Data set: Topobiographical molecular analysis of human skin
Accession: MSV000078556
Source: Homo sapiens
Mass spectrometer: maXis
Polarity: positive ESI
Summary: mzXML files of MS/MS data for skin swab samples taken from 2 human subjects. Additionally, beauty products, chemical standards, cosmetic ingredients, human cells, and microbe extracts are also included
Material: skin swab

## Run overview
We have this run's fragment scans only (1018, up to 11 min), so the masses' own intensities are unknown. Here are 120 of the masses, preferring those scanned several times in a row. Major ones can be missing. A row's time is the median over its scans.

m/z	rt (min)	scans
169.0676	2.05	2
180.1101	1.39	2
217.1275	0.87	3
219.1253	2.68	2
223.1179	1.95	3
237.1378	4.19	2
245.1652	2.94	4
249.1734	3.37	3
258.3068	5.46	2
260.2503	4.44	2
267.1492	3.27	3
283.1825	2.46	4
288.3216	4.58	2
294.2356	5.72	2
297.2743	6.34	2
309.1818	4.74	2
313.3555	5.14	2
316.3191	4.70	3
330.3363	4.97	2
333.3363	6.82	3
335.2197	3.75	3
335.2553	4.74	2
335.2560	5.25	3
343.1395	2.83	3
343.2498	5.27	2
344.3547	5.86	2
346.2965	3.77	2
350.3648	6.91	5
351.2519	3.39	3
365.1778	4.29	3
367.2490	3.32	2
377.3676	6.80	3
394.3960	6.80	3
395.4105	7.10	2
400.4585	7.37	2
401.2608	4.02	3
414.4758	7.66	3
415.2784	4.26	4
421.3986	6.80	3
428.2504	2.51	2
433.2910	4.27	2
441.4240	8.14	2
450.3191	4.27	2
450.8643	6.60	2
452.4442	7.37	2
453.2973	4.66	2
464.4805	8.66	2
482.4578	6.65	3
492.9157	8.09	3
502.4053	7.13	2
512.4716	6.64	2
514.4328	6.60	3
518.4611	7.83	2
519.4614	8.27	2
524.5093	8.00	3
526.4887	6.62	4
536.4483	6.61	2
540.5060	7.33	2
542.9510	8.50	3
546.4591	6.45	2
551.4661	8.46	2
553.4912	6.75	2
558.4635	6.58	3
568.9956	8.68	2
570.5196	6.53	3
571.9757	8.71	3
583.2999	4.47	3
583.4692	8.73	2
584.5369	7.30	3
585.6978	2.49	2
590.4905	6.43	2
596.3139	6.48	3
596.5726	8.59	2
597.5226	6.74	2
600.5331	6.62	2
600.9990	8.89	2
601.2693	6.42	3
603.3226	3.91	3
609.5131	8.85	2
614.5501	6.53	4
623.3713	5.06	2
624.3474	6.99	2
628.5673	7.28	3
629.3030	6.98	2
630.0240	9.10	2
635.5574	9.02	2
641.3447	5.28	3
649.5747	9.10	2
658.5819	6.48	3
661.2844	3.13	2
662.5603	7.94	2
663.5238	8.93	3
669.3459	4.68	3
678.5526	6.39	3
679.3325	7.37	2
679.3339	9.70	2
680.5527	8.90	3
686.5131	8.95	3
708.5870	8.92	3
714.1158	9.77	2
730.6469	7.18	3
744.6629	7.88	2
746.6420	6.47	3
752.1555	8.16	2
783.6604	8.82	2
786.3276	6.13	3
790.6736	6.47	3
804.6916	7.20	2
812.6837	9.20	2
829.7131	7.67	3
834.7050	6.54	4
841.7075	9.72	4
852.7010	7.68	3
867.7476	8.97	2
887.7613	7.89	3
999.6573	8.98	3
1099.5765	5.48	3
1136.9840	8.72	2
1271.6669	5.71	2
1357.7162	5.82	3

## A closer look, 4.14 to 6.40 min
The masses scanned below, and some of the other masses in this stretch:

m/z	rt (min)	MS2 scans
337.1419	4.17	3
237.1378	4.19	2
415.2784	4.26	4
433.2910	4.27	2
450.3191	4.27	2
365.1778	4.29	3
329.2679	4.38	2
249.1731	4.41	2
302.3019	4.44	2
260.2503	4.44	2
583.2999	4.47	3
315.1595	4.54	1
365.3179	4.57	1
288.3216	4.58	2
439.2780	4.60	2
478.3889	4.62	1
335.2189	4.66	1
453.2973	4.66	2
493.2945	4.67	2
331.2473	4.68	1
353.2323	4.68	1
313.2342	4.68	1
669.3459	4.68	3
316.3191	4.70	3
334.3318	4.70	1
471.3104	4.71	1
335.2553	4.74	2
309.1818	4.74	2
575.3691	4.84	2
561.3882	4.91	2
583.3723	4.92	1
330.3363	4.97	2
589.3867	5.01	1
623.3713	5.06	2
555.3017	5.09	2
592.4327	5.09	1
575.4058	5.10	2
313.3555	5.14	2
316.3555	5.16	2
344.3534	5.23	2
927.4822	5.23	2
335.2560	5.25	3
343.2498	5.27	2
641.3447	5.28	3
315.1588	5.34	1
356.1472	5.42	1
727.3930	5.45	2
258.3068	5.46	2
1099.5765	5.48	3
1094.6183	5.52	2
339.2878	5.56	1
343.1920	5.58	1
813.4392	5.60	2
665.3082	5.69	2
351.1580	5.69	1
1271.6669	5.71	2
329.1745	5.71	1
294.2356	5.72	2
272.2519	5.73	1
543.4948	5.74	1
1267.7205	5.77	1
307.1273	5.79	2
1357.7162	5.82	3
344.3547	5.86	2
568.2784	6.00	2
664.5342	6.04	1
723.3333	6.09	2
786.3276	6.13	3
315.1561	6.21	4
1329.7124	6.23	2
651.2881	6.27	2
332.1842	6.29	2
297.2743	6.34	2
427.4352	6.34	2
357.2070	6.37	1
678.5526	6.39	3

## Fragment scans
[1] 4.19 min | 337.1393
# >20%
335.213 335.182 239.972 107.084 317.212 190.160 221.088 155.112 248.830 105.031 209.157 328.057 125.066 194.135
Tentative composition C19H22NaO4+. Another ion of the same compound would help confirm this.

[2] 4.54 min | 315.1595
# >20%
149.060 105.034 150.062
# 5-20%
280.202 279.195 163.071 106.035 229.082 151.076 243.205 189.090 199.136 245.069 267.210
Tentative composition C19H23O4+. Estimated probability 0.63.
Peaks: m/z 229.082 C14H13O3+; m/z 189.090 C12H13O2+; m/z 151.076 C9H11O2+; m/z 149.060 C9H9O2+; m/z 105.034 C7H5O+

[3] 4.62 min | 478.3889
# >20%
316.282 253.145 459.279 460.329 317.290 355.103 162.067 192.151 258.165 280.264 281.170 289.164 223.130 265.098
Tentative composition C29H52NO4+. A better scan would help confirm this.

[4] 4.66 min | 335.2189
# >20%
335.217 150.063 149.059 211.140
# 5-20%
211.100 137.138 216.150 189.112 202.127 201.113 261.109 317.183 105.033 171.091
Tentative composition C20H31O4+. A better scan would help confirm this.

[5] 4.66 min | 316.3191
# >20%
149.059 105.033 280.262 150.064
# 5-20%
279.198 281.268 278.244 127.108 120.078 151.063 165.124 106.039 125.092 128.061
Tentative composition C19H42NO2+. A better scan would help confirm this.

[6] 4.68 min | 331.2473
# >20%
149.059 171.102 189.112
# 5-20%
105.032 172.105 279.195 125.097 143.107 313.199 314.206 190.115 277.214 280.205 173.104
Tentatively 9-(9-hydroxynonoxy)-9-oxononanoic acid, O=C(O)CCCCCCCC(=O)OCCCCCCCCCO (C18H34O5, [M+H]+). Estimated probability 0.60.
Ranked candidates for C18H34O5 [M+H]+: 9-(9-hydroxynonoxy)-9-oxononanoic acid, O=C(O)CCCCCCCC(=O)OCCCCCCCCCO 60%; none of these 40%
Peaks: m/z 279.195 C17H27O3+; m/z 277.214 C18H29O2+; m/z 189.112 C9H17O4+; m/z 171.102 C9H15O3+; m/z 149.059 C9H9O2+; m/z 143.107 C8H15O2+; m/z 105.032 C7H5O+

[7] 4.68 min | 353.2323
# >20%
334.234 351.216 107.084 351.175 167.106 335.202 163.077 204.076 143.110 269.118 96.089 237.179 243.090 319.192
Tentative composition C18H34NaO5+. Another ion of the same compound would help confirm this.

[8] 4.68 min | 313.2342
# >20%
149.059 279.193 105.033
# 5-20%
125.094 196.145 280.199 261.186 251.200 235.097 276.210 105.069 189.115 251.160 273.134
Tentative composition C18H33O4+. Another ion of the same compound would help confirm this. Estimated probability 0.55.
Peaks: m/z 279.193 C17H27O3+; m/z 261.186 C17H25O2+; m/z 251.200 C16H27O2+; m/z 149.059 C9H9O2+; m/z 125.094 C8H13O+; m/z 105.069 C8H9+; m/z 105.033 C7H5O+

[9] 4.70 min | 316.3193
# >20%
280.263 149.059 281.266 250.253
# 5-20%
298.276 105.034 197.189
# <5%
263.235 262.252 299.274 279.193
Tentative composition C19H42NO2+. A better scan would help confirm this. Some main peaks are unassigned, so the spectrum may be mixed.

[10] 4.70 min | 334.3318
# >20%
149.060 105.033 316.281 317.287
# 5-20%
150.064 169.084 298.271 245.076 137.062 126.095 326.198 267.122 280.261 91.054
Tentative composition C19H44NO3+. Another ion of the same compound would help confirm this. Some main peaks are unassigned, so the spectrum may be mixed.

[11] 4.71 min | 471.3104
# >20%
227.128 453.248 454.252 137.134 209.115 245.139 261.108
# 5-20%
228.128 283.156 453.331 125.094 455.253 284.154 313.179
Tentative composition C29H43O5+. The call may need more than this one scan.

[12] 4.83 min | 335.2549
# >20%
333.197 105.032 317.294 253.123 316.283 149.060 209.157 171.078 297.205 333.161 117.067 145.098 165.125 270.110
Tentative composition C19H36NaO3+. Another ion of the same compound would help confirm this.

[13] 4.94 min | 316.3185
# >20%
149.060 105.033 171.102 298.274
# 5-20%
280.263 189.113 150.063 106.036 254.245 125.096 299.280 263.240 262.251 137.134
Tentative composition C19H42NO2+. A better scan would help confirm this.

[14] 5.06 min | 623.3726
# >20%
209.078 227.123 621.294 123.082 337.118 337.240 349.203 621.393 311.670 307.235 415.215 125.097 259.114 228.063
Tentative composition C29H55N2O12+. Another ion of the same compound would help confirm this. Estimated probability 0.73.
Peaks: m/z 415.215 C17H35O11+; m/z 307.235 C18H31N2O2+; m/z 228.063 C13H10NO3+; m/z 227.123 C7H19N2O6+; m/z 125.097 C8H13O+; m/z 123.082 C8H11O+

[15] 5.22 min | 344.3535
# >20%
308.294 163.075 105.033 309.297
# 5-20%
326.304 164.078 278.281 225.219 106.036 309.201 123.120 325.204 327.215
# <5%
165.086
Tentative composition C21H46NO2+. A better scan would help confirm this. Some main peaks are unassigned, so the spectrum may be mixed.

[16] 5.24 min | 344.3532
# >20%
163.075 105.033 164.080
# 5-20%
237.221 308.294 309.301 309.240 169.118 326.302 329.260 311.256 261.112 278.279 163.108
Tentative composition C21H46NO2+. A better scan would help confirm this.

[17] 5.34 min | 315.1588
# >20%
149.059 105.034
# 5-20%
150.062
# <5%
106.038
Tentative composition C19H23O4+. Estimated probability 0.58.
Peaks: m/z 149.059 C9H9O2+; m/z 105.034 C7H5O+

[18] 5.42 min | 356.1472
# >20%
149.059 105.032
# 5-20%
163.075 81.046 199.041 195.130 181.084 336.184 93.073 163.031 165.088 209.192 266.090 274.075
Tentative composition C20H22NO5+. Estimated probability 0.67.
Peaks: m/z 181.084 C10H13O3+; m/z 165.088 C10H13O2+; m/z 163.075 C10H11O2+; m/z 149.059 C9H9O2+; m/z 105.032 C7H5O+

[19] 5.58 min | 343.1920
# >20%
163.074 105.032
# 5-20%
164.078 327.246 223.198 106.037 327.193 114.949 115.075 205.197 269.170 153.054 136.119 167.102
Tentative composition C21H27O4+. A better scan would help confirm this. Estimated probability 0.68.
Peaks: m/z 163.074 C10H11O2+; m/z 153.054 C8H9O3+; m/z 115.075 C6H11O2+; m/z 105.032 C7H5O+

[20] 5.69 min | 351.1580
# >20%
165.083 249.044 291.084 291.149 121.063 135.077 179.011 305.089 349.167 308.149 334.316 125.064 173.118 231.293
Tentative composition C20H24NaO4+. Another ion of the same compound would help confirm this.

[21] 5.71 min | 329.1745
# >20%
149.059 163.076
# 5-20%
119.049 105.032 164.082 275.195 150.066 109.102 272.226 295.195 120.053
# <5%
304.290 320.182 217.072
Tentative composition C20H25O4+. Estimated probability 0.88.
Peaks: m/z 163.076 C10H11O2+; m/z 149.059 C9H9O2+; m/z 119.049 C8H7O+; m/z 109.102 C8H13+; m/z 105.032 C7H5O+

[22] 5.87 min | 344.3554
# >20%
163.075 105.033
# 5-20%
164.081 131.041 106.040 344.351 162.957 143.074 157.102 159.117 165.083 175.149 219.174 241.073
Tentative composition C21H46NO2+. A better scan would help confirm this.

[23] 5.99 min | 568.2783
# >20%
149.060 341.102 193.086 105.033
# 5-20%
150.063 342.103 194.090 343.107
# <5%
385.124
Tentative composition C28H42NO11+. Estimated probability 0.56.
Peaks: m/z 193.086 C11H13O3+; m/z 149.060 C9H9O2+; m/z 105.033 C7H5O+

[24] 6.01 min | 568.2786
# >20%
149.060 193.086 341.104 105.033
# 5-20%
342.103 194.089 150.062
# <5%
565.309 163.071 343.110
Tentative composition C28H42NO11+. Estimated probability 0.56.
Peaks: m/z 342.103 C11H20NO11+; m/z 341.104 C12H21O11+; m/z 193.086 C11H13O3+; m/z 149.060 C9H9O2+; m/z 105.033 C7H5O+

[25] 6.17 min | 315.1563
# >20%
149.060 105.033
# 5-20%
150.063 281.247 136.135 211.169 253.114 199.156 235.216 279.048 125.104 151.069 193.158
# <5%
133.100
Tentative composition C17H24NaO4+. Estimated probability 0.54.
Ranked candidates for C17H24O4 [M+Na]+: 2-octanoyloxyethyl benzoate, CCCCCCCC(=O)OCCOC(=O)c1ccccc1 19%; 2-(2-ethylhexanoyloxy)ethyl benzoate, CCCCC(CC)C(=O)OCCOC(=O)c1ccccc1 5%; none of these 76%
Peaks: m/z 211.169 C13H23O2+; m/z 193.158 C13H21O+; m/z 149.060 C9H9O2+; m/z 105.033 C7H5O+

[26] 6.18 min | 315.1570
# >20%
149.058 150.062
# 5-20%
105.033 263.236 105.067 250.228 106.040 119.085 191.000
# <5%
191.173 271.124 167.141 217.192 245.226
Tentative composition C19H23O4+. A better scan would help confirm this. Estimated probability 0.66.
Peaks: m/z 167.141 C11H19O+; m/z 149.058 C9H9O2+; m/z 119.085 C9H11+; m/z 105.033 C7H5O+

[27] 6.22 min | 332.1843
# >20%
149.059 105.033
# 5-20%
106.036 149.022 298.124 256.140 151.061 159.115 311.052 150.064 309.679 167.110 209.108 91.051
Tentative composition C19H26NO4+. Another ion of the same compound would help confirm this. Estimated probability 0.57.
Peaks: m/z 159.115 C12H15+; m/z 149.059 C9H9O2+; m/z 149.022 C8H5O3+; m/z 105.033 C7H5O+

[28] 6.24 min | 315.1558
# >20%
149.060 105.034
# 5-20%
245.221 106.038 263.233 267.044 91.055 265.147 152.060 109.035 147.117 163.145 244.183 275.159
Tentative composition C19H23O4+. A better scan would help confirm this. Estimated probability 0.65.
Peaks: m/z 149.060 C9H9O2+; m/z 147.117 C11H15+; m/z 105.034 C7H5O+; m/z 91.055 C7H7+

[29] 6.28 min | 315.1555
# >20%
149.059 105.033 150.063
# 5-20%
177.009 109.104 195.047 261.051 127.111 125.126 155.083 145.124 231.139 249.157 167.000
Tentative composition C17H24NaO4+. Estimated probability 0.54.
Ranked candidates for C17H24O4 [M+Na]+: 2-octanoyloxyethyl benzoate, CCCCCCCC(=O)OCCOC(=O)c1ccccc1 19%; 2-(2-ethylhexanoyloxy)ethyl benzoate, CCCCC(CC)C(=O)OCCOC(=O)c1ccccc1 5%; none of these 76%
Peaks: m/z 231.139 C15H19O2+; m/z 149.059 C9H9O2+; m/z 127.111 C8H15O+; m/z 105.033 C7H5O+

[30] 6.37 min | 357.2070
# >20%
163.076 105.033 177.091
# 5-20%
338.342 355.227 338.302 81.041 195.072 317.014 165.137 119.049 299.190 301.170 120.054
Tentative composition C22H29O4+. A better scan would help confirm this.

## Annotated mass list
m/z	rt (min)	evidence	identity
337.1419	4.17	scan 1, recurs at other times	tentatively C19H22NaO4+ (perhaps background, or a peak's tail)
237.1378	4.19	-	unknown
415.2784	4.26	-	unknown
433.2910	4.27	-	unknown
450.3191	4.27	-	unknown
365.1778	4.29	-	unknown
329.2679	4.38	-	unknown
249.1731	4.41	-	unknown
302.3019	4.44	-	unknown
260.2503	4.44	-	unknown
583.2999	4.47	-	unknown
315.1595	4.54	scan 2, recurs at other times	tentatively C19H23O4+ (perhaps background, or a peak's tail)
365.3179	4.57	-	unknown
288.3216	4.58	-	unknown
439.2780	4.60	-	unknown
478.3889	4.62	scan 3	tentatively C29H52NO4+
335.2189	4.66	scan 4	tentatively C20H31O4+
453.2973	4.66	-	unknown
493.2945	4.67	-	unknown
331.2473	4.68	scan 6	tentatively 9-(9-hydroxynonoxy)-9-oxononanoic acid, C18H34O5 [M+H]+
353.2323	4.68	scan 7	tentatively C18H34NaO5+
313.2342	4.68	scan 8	tentatively C18H33O4+
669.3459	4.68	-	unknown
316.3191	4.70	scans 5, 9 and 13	tentatively C19H42NO2+
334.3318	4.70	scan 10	tentatively C19H44NO3+ (the spectrum may be mixed)
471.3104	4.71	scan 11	tentatively C29H43O5+
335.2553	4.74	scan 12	tentatively C19H36NaO3+
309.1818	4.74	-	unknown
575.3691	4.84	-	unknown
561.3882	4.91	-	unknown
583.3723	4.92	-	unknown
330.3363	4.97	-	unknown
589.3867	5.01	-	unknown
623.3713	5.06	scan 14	tentatively C29H55N2O12+
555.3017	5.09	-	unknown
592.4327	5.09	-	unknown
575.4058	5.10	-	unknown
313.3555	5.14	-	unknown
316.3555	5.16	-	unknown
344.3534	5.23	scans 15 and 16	tentatively C21H46NO2+ (the spectrum may be mixed)
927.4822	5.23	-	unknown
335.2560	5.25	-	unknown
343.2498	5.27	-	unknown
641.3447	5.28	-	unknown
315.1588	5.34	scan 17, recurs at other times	tentatively C19H23O4+ (perhaps background, or a peak's tail)
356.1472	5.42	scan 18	tentatively C20H22NO5+
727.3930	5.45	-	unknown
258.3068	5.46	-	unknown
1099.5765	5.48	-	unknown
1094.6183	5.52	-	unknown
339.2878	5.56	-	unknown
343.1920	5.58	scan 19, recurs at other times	tentatively C21H27O4+ (perhaps background, or a peak's tail)
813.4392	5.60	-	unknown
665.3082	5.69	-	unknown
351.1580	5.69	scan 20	tentatively C20H24NaO4+
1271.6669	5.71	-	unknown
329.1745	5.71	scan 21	tentatively C20H25O4+
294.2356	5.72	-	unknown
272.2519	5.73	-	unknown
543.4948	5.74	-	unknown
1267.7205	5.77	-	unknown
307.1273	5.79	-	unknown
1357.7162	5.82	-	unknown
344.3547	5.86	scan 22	tentatively C21H46NO2+
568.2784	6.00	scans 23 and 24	tentatively C28H42NO11+
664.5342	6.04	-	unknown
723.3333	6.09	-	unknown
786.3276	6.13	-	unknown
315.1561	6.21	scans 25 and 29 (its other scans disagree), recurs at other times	tentatively C17H24NaO4+ (perhaps background, or a peak's tail)
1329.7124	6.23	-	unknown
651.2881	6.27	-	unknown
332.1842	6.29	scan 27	tentatively C19H26NO4+
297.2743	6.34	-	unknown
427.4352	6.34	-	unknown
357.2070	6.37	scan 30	tentatively C22H29O4+
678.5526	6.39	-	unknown